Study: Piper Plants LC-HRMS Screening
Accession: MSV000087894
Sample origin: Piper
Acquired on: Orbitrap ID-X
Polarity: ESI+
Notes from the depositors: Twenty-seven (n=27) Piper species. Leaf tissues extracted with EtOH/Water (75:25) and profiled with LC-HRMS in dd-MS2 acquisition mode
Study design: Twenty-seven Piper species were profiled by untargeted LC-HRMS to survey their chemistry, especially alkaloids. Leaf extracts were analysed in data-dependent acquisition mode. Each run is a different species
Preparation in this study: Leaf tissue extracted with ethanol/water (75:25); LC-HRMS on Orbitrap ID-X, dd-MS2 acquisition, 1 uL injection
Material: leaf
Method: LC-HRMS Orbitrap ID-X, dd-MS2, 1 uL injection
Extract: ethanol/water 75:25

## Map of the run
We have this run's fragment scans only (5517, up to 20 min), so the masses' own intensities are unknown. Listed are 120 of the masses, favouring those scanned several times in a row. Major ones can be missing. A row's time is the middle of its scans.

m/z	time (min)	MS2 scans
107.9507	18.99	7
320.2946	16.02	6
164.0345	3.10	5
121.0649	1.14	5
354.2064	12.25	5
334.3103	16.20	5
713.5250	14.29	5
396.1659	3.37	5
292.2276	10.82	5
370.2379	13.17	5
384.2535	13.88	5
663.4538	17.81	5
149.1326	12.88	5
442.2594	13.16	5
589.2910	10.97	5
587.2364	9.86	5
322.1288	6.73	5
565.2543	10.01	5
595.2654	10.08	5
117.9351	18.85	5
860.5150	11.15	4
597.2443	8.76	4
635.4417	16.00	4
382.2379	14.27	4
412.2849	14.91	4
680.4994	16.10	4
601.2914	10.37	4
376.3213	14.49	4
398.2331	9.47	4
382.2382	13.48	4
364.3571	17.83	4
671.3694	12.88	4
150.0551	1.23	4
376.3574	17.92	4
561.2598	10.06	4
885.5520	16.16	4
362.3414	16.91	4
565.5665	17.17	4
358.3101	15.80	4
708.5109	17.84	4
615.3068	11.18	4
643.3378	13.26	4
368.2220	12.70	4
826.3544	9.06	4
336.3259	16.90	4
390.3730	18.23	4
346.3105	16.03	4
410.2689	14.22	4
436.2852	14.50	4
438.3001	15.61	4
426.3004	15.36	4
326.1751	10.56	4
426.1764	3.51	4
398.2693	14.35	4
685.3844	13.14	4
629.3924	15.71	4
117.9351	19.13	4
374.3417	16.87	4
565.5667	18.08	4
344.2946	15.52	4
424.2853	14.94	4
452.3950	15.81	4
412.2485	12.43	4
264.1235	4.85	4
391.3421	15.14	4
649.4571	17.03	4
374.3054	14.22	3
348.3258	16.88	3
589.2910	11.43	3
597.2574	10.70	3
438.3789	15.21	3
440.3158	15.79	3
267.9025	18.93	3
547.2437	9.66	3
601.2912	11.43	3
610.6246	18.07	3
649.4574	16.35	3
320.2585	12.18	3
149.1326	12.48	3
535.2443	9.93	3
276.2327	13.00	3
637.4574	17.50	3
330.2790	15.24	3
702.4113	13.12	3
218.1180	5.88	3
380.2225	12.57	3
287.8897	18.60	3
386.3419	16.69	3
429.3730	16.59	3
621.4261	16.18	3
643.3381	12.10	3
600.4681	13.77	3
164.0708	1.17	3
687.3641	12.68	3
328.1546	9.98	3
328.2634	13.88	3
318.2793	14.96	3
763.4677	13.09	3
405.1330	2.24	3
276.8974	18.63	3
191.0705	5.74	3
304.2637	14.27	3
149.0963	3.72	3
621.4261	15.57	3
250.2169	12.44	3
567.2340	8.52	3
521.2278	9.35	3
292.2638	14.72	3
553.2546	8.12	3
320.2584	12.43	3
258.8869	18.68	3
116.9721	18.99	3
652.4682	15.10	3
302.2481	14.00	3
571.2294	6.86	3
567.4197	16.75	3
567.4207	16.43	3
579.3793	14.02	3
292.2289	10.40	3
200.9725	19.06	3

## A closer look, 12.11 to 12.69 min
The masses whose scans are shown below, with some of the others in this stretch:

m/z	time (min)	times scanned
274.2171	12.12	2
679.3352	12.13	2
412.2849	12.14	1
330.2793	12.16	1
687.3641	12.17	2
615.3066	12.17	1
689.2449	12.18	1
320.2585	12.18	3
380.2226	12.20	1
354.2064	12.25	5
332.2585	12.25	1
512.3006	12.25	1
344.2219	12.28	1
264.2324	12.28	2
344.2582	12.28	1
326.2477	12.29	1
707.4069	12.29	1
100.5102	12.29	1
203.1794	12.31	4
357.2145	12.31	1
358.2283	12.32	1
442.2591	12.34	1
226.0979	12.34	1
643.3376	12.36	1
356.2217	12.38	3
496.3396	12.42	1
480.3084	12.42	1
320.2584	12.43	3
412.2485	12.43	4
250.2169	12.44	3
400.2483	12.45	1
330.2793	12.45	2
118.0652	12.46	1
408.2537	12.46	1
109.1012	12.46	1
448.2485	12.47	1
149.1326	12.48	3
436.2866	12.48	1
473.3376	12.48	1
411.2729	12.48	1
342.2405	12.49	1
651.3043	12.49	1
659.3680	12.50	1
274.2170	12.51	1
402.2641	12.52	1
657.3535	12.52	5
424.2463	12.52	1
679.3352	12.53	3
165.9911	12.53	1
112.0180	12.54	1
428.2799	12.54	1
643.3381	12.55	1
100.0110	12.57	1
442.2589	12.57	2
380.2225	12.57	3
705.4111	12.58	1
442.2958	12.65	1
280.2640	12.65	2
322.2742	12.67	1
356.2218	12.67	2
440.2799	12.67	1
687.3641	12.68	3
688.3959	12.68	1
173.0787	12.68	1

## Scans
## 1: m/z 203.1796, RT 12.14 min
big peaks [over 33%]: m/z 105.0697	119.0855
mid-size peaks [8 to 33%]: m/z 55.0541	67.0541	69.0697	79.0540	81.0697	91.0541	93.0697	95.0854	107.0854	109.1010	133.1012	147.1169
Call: Composition C15H23+; not identified further. Confidence 1.00.
Peaks: 55.0541 C4H7+; 67.0541 C5H7+; 69.0697 C5H9+; 79.0540 C6H7+; 81.0697 C6H9+; 91.0541 C7H7+; 93.0697 C7H9+; 95.0854 C7H11+; 105.0697 C8H9+ (C7H14 lost); 107.0854 C8H11+ (C7H12 lost); 109.1010 C8H13+ (C7H10 lost); 119.0855 C9H11+ (C6H12 lost); 133.1012 C10H13+ (C5H10 lost); 147.1169 C11H15+ (C4H8 lost)

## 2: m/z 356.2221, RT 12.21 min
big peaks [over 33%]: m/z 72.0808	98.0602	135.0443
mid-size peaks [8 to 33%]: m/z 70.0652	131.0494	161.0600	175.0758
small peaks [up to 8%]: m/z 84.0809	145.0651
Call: Composition C22H30NO3+; not identified further. Confidence 1.00.
Peaks: 70.0652 C4H8N+; 72.0808 C4H10N+; 84.0809 C5H10N+; 98.0602 C5H8NO+; 131.0494 C9H7O+; 135.0443 C8H7O2+; 145.0651 C10H9O+; 161.0600 C10H9O2+; 175.0758 C11H11O2+

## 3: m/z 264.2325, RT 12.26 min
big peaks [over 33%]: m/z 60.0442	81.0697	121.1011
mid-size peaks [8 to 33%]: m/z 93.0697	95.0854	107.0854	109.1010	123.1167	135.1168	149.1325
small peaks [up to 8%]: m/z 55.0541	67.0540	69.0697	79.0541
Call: Composition C17H30NO+; not identified further. Confidence 1.00.
Peaks: 55.0541 C4H7+; 60.0442 C2H6NO+; 67.0540 C5H7+; 69.0697 C5H9+; 79.0541 C6H7+; 81.0697 C6H9+; 93.0697 C7H9+; 95.0854 C7H11+; 107.0854 C8H11+; 109.1010 C8H13+; 121.1011 C9H13+; 123.1167 C9H15+; 135.1168 C10H15+; 149.1325 C11H17+

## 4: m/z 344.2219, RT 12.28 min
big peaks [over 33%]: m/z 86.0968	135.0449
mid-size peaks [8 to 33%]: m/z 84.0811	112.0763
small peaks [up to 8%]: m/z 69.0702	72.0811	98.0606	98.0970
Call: [M+H]+ of Piperolein B (C21H29NO3); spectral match. O=C(CCCCCCC=Cc1ccc2c(c1)OCO2)N1CCCCC1.
Peaks: 69.0702 C5H9+; 84.0811 C5H10N+ tetrahydropyridinium (piperidine type); 86.0968 C5H12N+ from *N1CCCCC1; 98.0970 C6H12N+; 112.0763 C6H10NO+ from *C(=O)N1CCCCC1; 135.0449 C8H7O2+

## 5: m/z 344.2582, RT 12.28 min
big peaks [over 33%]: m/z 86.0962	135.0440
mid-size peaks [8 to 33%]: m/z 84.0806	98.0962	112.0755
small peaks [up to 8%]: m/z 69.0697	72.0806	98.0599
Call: Composition C22H34NO2+; not identified further. This ion alone may not settle the call. Confidence 0.92.
Peaks: 69.0697 C5H9+; 72.0806 C4H10N+; 84.0806 C5H10N+; 86.0962 C5H12N+; 98.0599 C5H8NO+; 98.0962 C6H12N+; 112.0755 C6H10NO+; 135.0440 C8H7O2+

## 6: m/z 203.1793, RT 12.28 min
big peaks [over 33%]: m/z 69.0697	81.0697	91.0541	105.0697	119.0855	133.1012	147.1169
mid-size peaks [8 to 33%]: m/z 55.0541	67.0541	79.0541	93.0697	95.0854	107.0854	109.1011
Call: Composition C15H23+; not identified further. Confidence 1.00.
Peaks: 55.0541 C4H7+; 67.0541 C5H7+; 69.0697 C5H9+; 79.0541 C6H7+; 81.0697 C6H9+; 91.0541 C7H7+; 93.0697 C7H9+; 95.0854 C7H11+; 105.0697 C8H9+ (C7H14 lost); 107.0854 C8H11+ (C7H12 lost); 109.1011 C8H13+ (C7H10 lost); 119.0855 C9H11+ (C6H12 lost); 133.1012 C10H13+ (C5H10 lost); 147.1169 C11H15+ (C4H8 lost)

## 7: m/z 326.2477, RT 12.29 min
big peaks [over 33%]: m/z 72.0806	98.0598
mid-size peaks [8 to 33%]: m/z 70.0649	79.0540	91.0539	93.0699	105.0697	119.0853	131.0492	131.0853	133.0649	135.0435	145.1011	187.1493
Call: Tentatively the lipid FA 18:6 amide of pyrrolidine (C22H31NO, [M+H]+). Confidence 0.80.
Peaks: 70.0649 C4H8N+; 72.0806 C4H10N+; 79.0540 C6H7+; 91.0539 C7H7+; 93.0699 C7H9+; 98.0598 C5H8NO+; 105.0697 C8H9+; 119.0853 C9H11+; 131.0492 C9H7O+; 131.0853 C10H11+; 133.0649 C9H9O+; 145.1011 C11H13+

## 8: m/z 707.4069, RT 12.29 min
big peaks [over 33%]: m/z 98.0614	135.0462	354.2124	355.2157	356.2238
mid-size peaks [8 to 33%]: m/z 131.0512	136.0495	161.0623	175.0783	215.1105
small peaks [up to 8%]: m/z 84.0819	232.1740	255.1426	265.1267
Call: Best ion formula, uncertain: C44H55N2O6+. This ion alone may not settle the call.

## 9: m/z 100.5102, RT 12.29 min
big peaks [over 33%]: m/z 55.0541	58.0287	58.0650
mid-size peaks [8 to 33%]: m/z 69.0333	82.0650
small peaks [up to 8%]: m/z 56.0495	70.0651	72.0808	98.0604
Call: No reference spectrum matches. Formula: undetermined.

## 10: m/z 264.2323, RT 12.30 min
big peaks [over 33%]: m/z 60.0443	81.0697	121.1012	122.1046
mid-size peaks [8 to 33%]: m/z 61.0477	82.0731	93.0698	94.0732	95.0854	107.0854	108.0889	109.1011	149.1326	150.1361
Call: C17H30NO+; most likely C17H29NO as [M+H]+. No structure assigned. Confidence 0.93.
Peaks: 60.0443 C2H6NO+; 81.0697 C6H9+; 93.0698 C7H9+; 95.0854 C7H11+; 107.0854 C8H11+; 109.1011 C8H13+; 121.1012 C9H13+; 149.1326 C11H17+

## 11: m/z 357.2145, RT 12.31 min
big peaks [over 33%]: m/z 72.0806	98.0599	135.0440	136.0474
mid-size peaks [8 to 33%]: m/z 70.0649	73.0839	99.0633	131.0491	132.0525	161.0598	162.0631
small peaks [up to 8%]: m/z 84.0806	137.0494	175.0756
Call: Best ion formula, uncertain: C16H29N4O5+. This spectrum alone may not be enough to confirm it. Confidence 0.58.
Peaks: 70.0649 C4H8N+; 72.0806 C4H10N+; 84.0806 C5H10N+; 98.0599 C5H8NO+; 131.0491 C9H7O+; 135.0440 C8H7O2+; 161.0598 C10H9O2+; 175.0756 C11H11O2+

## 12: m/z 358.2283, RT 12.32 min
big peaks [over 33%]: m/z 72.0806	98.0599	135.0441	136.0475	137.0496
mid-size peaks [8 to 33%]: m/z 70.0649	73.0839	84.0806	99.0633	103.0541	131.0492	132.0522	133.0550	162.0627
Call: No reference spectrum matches. Formula: undetermined. By mass alone: 103.0541 C8H7+, 98.0599 C5H8NO+, 84.0806 C5H10N+, 72.0806 C4H10N+, 70.0649 C4H8N+.

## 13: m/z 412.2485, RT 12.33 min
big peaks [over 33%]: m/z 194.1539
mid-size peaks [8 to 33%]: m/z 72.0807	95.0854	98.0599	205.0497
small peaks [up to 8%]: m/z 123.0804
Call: Best ion formula, uncertain: C25H34NO4+. Confidence 0.81.
Peaks: 72.0807 C4H10N+; 95.0854 C7H11+; 98.0599 C5H8NO+; 123.0804 C8H11O+; 194.1539 C12H20NO+; 205.0497 C11H9O4+

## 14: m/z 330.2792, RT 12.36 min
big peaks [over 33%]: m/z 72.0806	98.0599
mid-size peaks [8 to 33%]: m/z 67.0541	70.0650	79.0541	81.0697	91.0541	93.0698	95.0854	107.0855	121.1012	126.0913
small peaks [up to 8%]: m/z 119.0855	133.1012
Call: Composition C22H36NO+; not identified further. Confidence 1.00.
Peaks: 67.0541 C5H7+; 70.0650 C4H8N+; 72.0806 C4H10N+; 79.0541 C6H7+; 81.0697 C6H9+; 91.0541 C7H7+; 93.0698 C7H9+; 95.0854 C7H11+; 98.0599 C5H8NO+; 107.0855 C8H11+; 119.0855 C9H11+; 121.1012 C9H13+; 126.0913 C7H12NO+; 133.1012 C10H13+

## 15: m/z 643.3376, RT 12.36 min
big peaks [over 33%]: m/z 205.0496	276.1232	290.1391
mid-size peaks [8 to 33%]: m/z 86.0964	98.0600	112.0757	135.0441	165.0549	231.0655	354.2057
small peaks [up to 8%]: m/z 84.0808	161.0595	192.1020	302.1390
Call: C38H47N2O7+; most likely C38H46N2O7 as [M+H]+. No structure assigned. Confidence 0.77. Likely class: Benzodioxoles.
Peaks: 84.0808 C5H10N+; 86.0964 C5H12N+; 98.0600 C5H8NO+; 112.0757 C6H10NO+; 135.0441 C8H7O2+; 161.0595 C10H9O2+; 165.0549 C9H9O3+; 192.1020 C11H14NO2+; 205.0496 C11H9O4+; 231.0655 C13H11O4+; 276.1232 C15H18NO4+; 290.1391 C16H20NO4+; 302.1390 C17H20NO4+; 354.2057 C22H28NO3+

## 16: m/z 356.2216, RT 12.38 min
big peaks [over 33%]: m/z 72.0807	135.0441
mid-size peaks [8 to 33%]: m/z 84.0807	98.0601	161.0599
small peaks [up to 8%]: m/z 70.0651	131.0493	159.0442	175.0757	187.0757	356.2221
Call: Composition C22H30NO3+; not identified further. Confidence 1.00.
Peaks: 70.0651 C4H8N+; 72.0807 C4H10N+; 84.0807 C5H10N+; 98.0601 C5H8NO+; 131.0493 C9H7O+; 135.0441 C8H7O2+; 159.0442 C10H7O2+; 161.0599 C10H9O2+; 175.0757 C11H11O2+; 187.0757 C12H11O2+; 356.2221 C22H30NO3+ (precursor)

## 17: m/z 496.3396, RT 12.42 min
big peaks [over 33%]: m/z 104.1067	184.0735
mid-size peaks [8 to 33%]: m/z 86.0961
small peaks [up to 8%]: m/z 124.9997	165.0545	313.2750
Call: lysophosphatidylcholine; LPC 16:0; C24H50NO7P; [M+H]+.
Peaks: 86.0961 C5H12N+; 104.1067 C5H14NO+; 124.9997 C2H6O4P+; 165.0545 C9H9O3+; 184.0735 C5H15NO4P+

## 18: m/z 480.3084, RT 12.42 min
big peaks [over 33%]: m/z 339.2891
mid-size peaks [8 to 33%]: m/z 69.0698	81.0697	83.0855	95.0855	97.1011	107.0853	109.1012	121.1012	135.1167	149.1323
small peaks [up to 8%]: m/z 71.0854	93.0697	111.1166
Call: Lipid: LPE 18:1 (C23H46NO7P, [M+H]+). The chain is known only by its carbons and double bonds.
Peaks: 69.0698 C5H9+; 71.0854 C5H11+; 81.0697 C6H9+; 83.0855 C6H11+; 93.0697 C7H9+; 95.0855 C7H11+; 97.1011 C7H13+; 107.0853 C8H11+; 109.1012 C8H13+; 111.1166 C8H15+; 121.1012 C9H13+; 135.1167 C10H15+; 149.1323 C11H17+; 339.2891 C21H39O3+

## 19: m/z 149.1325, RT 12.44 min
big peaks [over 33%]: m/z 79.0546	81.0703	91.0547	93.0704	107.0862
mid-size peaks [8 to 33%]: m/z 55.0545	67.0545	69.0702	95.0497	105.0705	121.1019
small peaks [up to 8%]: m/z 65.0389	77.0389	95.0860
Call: Composition C11H17+; not identified further. Confidence 1.00.
Peaks: 55.0545 C4H7+ (C7H10 lost); 65.0389 C5H5+ (C6H12 lost); 67.0545 C5H7+ (C6H10 lost); 69.0702 C5H9+ (C6H8 lost); 77.0389 C6H5+ (C5H12 lost); 79.0546 C6H7+ (C5H10 lost); 81.0703 C6H9+ (C5H8 lost); 91.0547 C7H7+ (C4H10 lost); 93.0704 C7H9+ (C4H8 lost); 95.0860 C7H11+ (C4H6 lost); 105.0705 C8H9+ (C3H8 lost); 107.0862 C8H11+ (C3H6 lost); 121.1019 C9H13+ (C2H4 lost)

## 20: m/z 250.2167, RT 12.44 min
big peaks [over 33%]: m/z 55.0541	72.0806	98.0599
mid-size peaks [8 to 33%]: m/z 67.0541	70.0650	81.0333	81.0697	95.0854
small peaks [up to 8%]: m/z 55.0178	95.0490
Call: C16H28NO+; most likely C16H27NO as [M+H]+. No structure assigned. Confidence 0.71.
Peaks: 55.0178 C3H3O+; 55.0541 C4H7+; 67.0541 C5H7+; 70.0650 C4H8N+; 72.0806 C4H10N+; 81.0333 C5H5O+; 81.0697 C6H9+; 95.0490 C6H7O+; 95.0854 C7H11+; 98.0599 C5H8NO+

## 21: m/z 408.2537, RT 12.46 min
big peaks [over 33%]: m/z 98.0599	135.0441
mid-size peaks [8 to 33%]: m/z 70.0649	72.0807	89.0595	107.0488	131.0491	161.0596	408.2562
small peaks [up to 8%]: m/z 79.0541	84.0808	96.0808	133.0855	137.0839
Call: C26H34NO3+; most likely C26H33NO3 as [M+H]+. No structure assigned. Confidence 0.94. Likely class: Benzodioxoles.
Peaks: 70.0649 C4H8N+; 72.0807 C4H10N+; 79.0541 C6H7+; 84.0808 C5H10N+; 96.0808 C6H10N+; 98.0599 C5H8NO+; 107.0488 C7H7O+; 131.0491 C9H7O+; 135.0441 C8H7O2+; 161.0596 C10H9O2+; 408.2562 C26H34NO3+ (precursor)

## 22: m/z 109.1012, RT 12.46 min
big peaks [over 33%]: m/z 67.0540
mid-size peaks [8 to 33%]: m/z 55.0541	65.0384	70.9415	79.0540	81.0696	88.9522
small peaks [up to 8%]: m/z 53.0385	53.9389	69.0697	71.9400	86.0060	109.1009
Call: Composition C8H13+; not identified further. Confidence 1.00.
Peaks: 53.0385 C4H5+ (C4H8 lost); 55.0541 C4H7+ (C4H6 lost); 65.0384 C5H5+ (C3H8 lost); 67.0540 C5H7+ (C3H6 lost); 69.0697 C5H9+ (C3H4 lost); 79.0540 C6H7+ (C2H6 lost); 81.0696 C6H9+ (C2H4 lost); 109.1009 C8H13+ (precursor)

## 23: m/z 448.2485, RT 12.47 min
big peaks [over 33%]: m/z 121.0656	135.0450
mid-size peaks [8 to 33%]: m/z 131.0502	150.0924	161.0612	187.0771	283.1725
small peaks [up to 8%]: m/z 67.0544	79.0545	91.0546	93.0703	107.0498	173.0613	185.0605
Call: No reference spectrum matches. Formula: undetermined. By mass alone: 93.0703 C7H9+, 91.0546 C7H7+, 67.0544 C5H7+.

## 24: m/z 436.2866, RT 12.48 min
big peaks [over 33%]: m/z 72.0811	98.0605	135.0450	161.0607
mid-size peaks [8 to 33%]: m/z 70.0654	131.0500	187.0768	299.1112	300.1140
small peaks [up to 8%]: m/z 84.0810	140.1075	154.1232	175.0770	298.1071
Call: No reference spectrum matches. Formula: undetermined. By mass alone: 140.1075 C8H14NO+, 98.0605 C5H8NO+, 72.0811 C4H10N+, 70.0654 C4H8N+.

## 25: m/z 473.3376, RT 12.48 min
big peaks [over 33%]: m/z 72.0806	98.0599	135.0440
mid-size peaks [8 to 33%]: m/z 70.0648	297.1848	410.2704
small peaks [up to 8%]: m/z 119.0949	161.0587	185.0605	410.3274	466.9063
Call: Best ion formula, uncertain: C28H45N2O4+. Confidence 0.79.
Peaks: 70.0648 C4H8N+; 72.0806 C4H10N+; 98.0599 C5H8NO+; 135.0440 C8H7O2+; 161.0587 C10H9O2+; 185.0605 C12H9O2+; 297.1848 C20H25O2+; 410.2704 C26H36NO3+

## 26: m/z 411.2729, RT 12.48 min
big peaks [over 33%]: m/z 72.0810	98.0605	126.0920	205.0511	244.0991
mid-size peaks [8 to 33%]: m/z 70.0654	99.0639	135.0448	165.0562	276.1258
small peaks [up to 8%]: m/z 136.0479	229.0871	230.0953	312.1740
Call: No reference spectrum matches. Formula: undetermined. By mass alone: 98.0605 C5H8NO+, 72.0810 C4H10N+, 70.0654 C4H8N+.

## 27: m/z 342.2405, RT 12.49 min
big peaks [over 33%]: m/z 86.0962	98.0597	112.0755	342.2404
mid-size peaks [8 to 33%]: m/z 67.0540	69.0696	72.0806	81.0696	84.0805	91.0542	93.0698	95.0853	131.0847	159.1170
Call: Tentatively the lipid FA 16:3;O amide of pyrrolidine (C20H33NO2, [M+Na]+). This ion alone may not settle the call. Confidence 0.52.
Peaks: 67.0540 C5H7+; 69.0696 C5H9+; 72.0806 C4H10N+; 81.0696 C6H9+; 84.0805 C5H10N+; 86.0962 C5H12N+; 91.0542 C7H7+; 93.0698 C7H9+; 95.0853 C7H11+; 98.0597 C5H8NO+; 112.0755 C6H10NO+; 131.0847 C10H11+; 159.1170 C12H15+; 342.2404 C20H33NNaO2+ (precursor)

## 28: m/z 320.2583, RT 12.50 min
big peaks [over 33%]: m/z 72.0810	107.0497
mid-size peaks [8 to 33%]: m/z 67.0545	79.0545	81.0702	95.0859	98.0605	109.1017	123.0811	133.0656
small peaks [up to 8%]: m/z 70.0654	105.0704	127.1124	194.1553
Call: Appears at about the same time as scan 27, and the two masses fit one molecule, C20H33NO2, as [M+Na]+ there and [M+H]+ here. Tentatively the lipid FA 16:3;O amide of pyrrolidine (C20H33NO2, [M+H]+). Confidence 0.55.
Peaks: 67.0545 C5H7+; 70.0654 C4H8N+; 72.0810 C4H10N+; 79.0545 C6H7+; 81.0702 C6H9+; 95.0859 C7H11+; 98.0605 C5H8NO+; 105.0704 C8H9+; 107.0497 C7H7O+; 109.1017 C8H13+; 123.0811 C8H11O+; 127.1124 C8H15O+; 133.0656 C9H9O+

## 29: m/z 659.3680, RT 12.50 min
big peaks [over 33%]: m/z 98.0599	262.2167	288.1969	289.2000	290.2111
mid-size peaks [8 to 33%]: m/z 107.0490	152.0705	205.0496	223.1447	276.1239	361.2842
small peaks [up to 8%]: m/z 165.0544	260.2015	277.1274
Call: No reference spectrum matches. Formula candidates: C32H56N2O10P+ 0.26. By mass alone: 152.0705 C8H10NO2+, 107.0490 C7H7O+, 98.0599 C5H8NO+.

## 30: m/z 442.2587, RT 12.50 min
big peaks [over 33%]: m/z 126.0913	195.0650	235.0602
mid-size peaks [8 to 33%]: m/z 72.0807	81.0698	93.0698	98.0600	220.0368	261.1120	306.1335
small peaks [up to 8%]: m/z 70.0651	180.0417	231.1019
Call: C26H36NO5+; most likely C26H35NO5 as [M+H]+. No structure assigned. Confidence 0.80.
Peaks: 70.0651 C4H8N+; 72.0807 C4H10N+; 81.0698 C6H9+; 93.0698 C7H9+; 98.0600 C5H8NO+; 126.0913 C7H12NO+; 195.0650 C10H11O4+; 231.1019 C14H15O3+; 235.0602 C12H11O5+; 261.1120 C15H17O4+; 306.1335 C16H20NO5+

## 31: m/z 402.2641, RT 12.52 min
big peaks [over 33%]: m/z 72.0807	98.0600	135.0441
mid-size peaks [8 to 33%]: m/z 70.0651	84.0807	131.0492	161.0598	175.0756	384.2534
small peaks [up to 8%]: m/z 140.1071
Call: C24H36NO4+; most likely C24H35NO4 as [M+H]+. No structure assigned. Confidence 0.99.
Peaks: 70.0651 C4H8N+; 72.0807 C4H10N+; 84.0807 C5H10N+; 98.0600 C5H8NO+; 131.0492 C9H7O+; 135.0441 C8H7O2+; 140.1071 C8H14NO+; 161.0598 C10H9O2+; 175.0756 C11H11O2+; 384.2534 C24H34NO3+ (H2O lost)

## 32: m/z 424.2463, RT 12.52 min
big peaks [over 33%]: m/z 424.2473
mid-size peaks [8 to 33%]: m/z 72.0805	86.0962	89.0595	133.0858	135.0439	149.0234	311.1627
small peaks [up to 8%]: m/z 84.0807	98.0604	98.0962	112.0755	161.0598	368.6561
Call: Elutes with scan 31, and together they fit one molecule, C24H35NO4, as [M+H]+ there and [M+Na]+ here. So this ion is probably C24H35NNaO4+.
Peaks: 72.0805 C4H10N+; 84.0807 C5H10N+; 86.0962 C5H12N+; 98.0604 C5H8NO+; 98.0962 C6H12N+; 112.0755 C6H10NO+; 135.0439 C8H7O2+; 149.0234 C8H5O3+; 161.0598 C10H9O2+; 311.1627 C18H24NaO3+; 424.2473 C24H35NNaO4+ (precursor)

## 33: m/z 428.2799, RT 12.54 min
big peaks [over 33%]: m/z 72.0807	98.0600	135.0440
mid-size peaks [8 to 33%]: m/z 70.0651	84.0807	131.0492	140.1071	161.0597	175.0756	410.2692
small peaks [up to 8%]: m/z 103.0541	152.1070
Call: Composition C26H38NO4+; not identified further. Confidence 1.00.
Peaks: 70.0651 C4H8N+; 72.0807 C4H10N+; 84.0807 C5H10N+; 98.0600 C5H8NO+; 103.0541 C8H7+; 131.0492 C9H7O+; 135.0440 C8H7O2+; 140.1071 C8H14NO+; 152.1070 C9H14NO+; 161.0597 C10H9O2+; 175.0756 C11H11O2+; 410.2692 C26H36NO3+ (H2O lost)

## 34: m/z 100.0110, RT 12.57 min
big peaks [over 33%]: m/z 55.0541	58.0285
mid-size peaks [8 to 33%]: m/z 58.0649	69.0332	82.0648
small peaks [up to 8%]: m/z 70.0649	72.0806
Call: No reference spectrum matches. Formula: undetermined.

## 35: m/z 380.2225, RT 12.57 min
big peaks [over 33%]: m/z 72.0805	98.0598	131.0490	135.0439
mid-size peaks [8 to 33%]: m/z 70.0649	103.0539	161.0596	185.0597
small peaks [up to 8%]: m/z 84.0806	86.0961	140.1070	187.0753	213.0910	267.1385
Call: Composition C24H30NO3+; not identified further. Confidence 1.00.
Peaks: 70.0649 C4H8N+; 72.0805 C4H10N+; 84.0806 C5H10N+; 86.0961 C5H12N+; 98.0598 C5H8NO+; 103.0539 C8H7+; 131.0490 C9H7O+; 135.0439 C8H7O2+; 140.1070 C8H14NO+; 161.0596 C10H9O2+; 185.0597 C12H9O2+; 187.0753 C12H11O2+; 213.0910 C14H13O2+; 267.1385 C18H19O2+

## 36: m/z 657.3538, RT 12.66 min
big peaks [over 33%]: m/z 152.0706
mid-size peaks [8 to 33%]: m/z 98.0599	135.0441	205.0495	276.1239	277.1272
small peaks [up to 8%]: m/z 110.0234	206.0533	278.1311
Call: [M+H]+ of C39H48N2O7; best candidate, uncertain: CNC1C=CC2C(CC=CC2c2cc(C3CCC4C(O)CC(c5c(CO)c(O)c(O)c(OC)c5CC5=CN=CC5)OC4C3)ccc2O)C1. This ion alone may not settle the call. Confidence 0.54.
Peaks: 98.0599 C5H8NO+; 110.0234 C5H4NO2+; 135.0441 C8H7O2+; 152.0706 C8H10NO2+; 205.0495 C11H9O4+; 276.1239 C15H18NO4+; 277.1272 C12H21O7+

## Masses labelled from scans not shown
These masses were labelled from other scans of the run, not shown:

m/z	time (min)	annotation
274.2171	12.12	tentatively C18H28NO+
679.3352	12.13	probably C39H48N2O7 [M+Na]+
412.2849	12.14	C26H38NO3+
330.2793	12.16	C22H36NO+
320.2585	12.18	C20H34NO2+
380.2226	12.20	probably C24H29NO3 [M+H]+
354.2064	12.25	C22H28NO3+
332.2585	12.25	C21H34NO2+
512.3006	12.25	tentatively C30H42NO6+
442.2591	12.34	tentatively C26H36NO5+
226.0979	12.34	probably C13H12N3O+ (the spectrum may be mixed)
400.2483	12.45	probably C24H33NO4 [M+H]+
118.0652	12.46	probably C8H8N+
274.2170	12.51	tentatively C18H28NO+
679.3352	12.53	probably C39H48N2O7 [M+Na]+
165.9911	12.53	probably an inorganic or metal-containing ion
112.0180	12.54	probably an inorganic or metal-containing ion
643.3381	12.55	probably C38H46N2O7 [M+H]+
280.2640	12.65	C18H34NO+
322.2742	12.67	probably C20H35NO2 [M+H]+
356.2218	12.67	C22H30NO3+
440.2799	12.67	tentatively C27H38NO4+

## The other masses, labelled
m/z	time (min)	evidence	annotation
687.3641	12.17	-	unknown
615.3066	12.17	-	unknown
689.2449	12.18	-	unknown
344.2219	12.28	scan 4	putatively Piperolein B, C21H29NO3 [M+H]+
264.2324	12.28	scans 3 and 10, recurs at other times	probably C17H29NO [M+H]+ (perhaps background, or a peak's tail)
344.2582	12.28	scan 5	probably C22H34NO2+
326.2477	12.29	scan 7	tentatively FA 18:6 amide of pyrrolidine, C22H31NO [M+H]+
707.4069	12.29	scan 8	tentatively C44H55N2O6+
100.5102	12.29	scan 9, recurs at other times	unknown (perhaps background, or a peak's tail)
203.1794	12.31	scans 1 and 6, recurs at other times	C15H23+ (perhaps background, or a peak's tail)
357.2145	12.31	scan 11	tentatively C16H29N4O5+
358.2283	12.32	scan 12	unknown
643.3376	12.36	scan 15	probably C38H46N2O7 [M+H]+
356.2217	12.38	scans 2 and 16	C22H30NO3+
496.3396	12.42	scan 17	LPC 16:0, C24H50NO7P [M+H]+
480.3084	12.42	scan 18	LPE 18:1, C23H46NO7P [M+H]+
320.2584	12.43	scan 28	tentatively FA 16:3;O amide of pyrrolidine, C20H33NO2 [M+H]+
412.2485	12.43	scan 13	tentatively C25H34NO4+
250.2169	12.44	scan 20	probably C16H27NO [M+H]+
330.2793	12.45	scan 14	C22H36NO+
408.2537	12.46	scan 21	probably C26H33NO3 [M+H]+
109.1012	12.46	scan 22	C8H13+
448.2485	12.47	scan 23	unknown
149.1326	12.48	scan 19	C11H17+
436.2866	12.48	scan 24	unknown
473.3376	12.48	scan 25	tentatively C28H45N2O4+
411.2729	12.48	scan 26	unknown
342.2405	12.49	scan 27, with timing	probably [M+Na]+ of the molecule that gives 320.2584 (tentatively FA 16:3;O amide of pyrrolidine)
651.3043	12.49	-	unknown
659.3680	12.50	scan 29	unknown
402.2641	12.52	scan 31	probably C24H35NO4 [M+H]+
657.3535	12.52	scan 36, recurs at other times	tentatively CNC1C=CC2C(CC=CC2c2cc(C3CCC4C(O)CC(c5c(CO)c(O)c(O)c(OC)c5CC5=CN=CC5)OC4C3)ccc2O)C1, C39H48N2O7 [M+H]+ (perhaps background, or a peak's tail)
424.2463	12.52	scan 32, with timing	probably [M+Na]+ of the molecule that gives 402.2641 (C24H35NO4)
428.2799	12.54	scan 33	C26H38NO4+
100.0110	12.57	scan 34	unknown
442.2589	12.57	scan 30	probably C26H35NO5 [M+H]+
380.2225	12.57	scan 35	C24H30NO3+
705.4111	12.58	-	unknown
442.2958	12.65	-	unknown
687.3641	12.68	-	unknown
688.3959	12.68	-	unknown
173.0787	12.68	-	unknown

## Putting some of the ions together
- At 12.43 min, 2 masses probably come from one molecule, tentatively FA 16:3;O amide of pyrrolidine (C20H33NO2): 320.2584 [M+H]+ and 342.2405 [M+Na]+.
- At 12.52 min, 2 masses probably come from one molecule, C24H35NO4: 402.2641 [M+H]+ and 424.2463 [M+Na]+.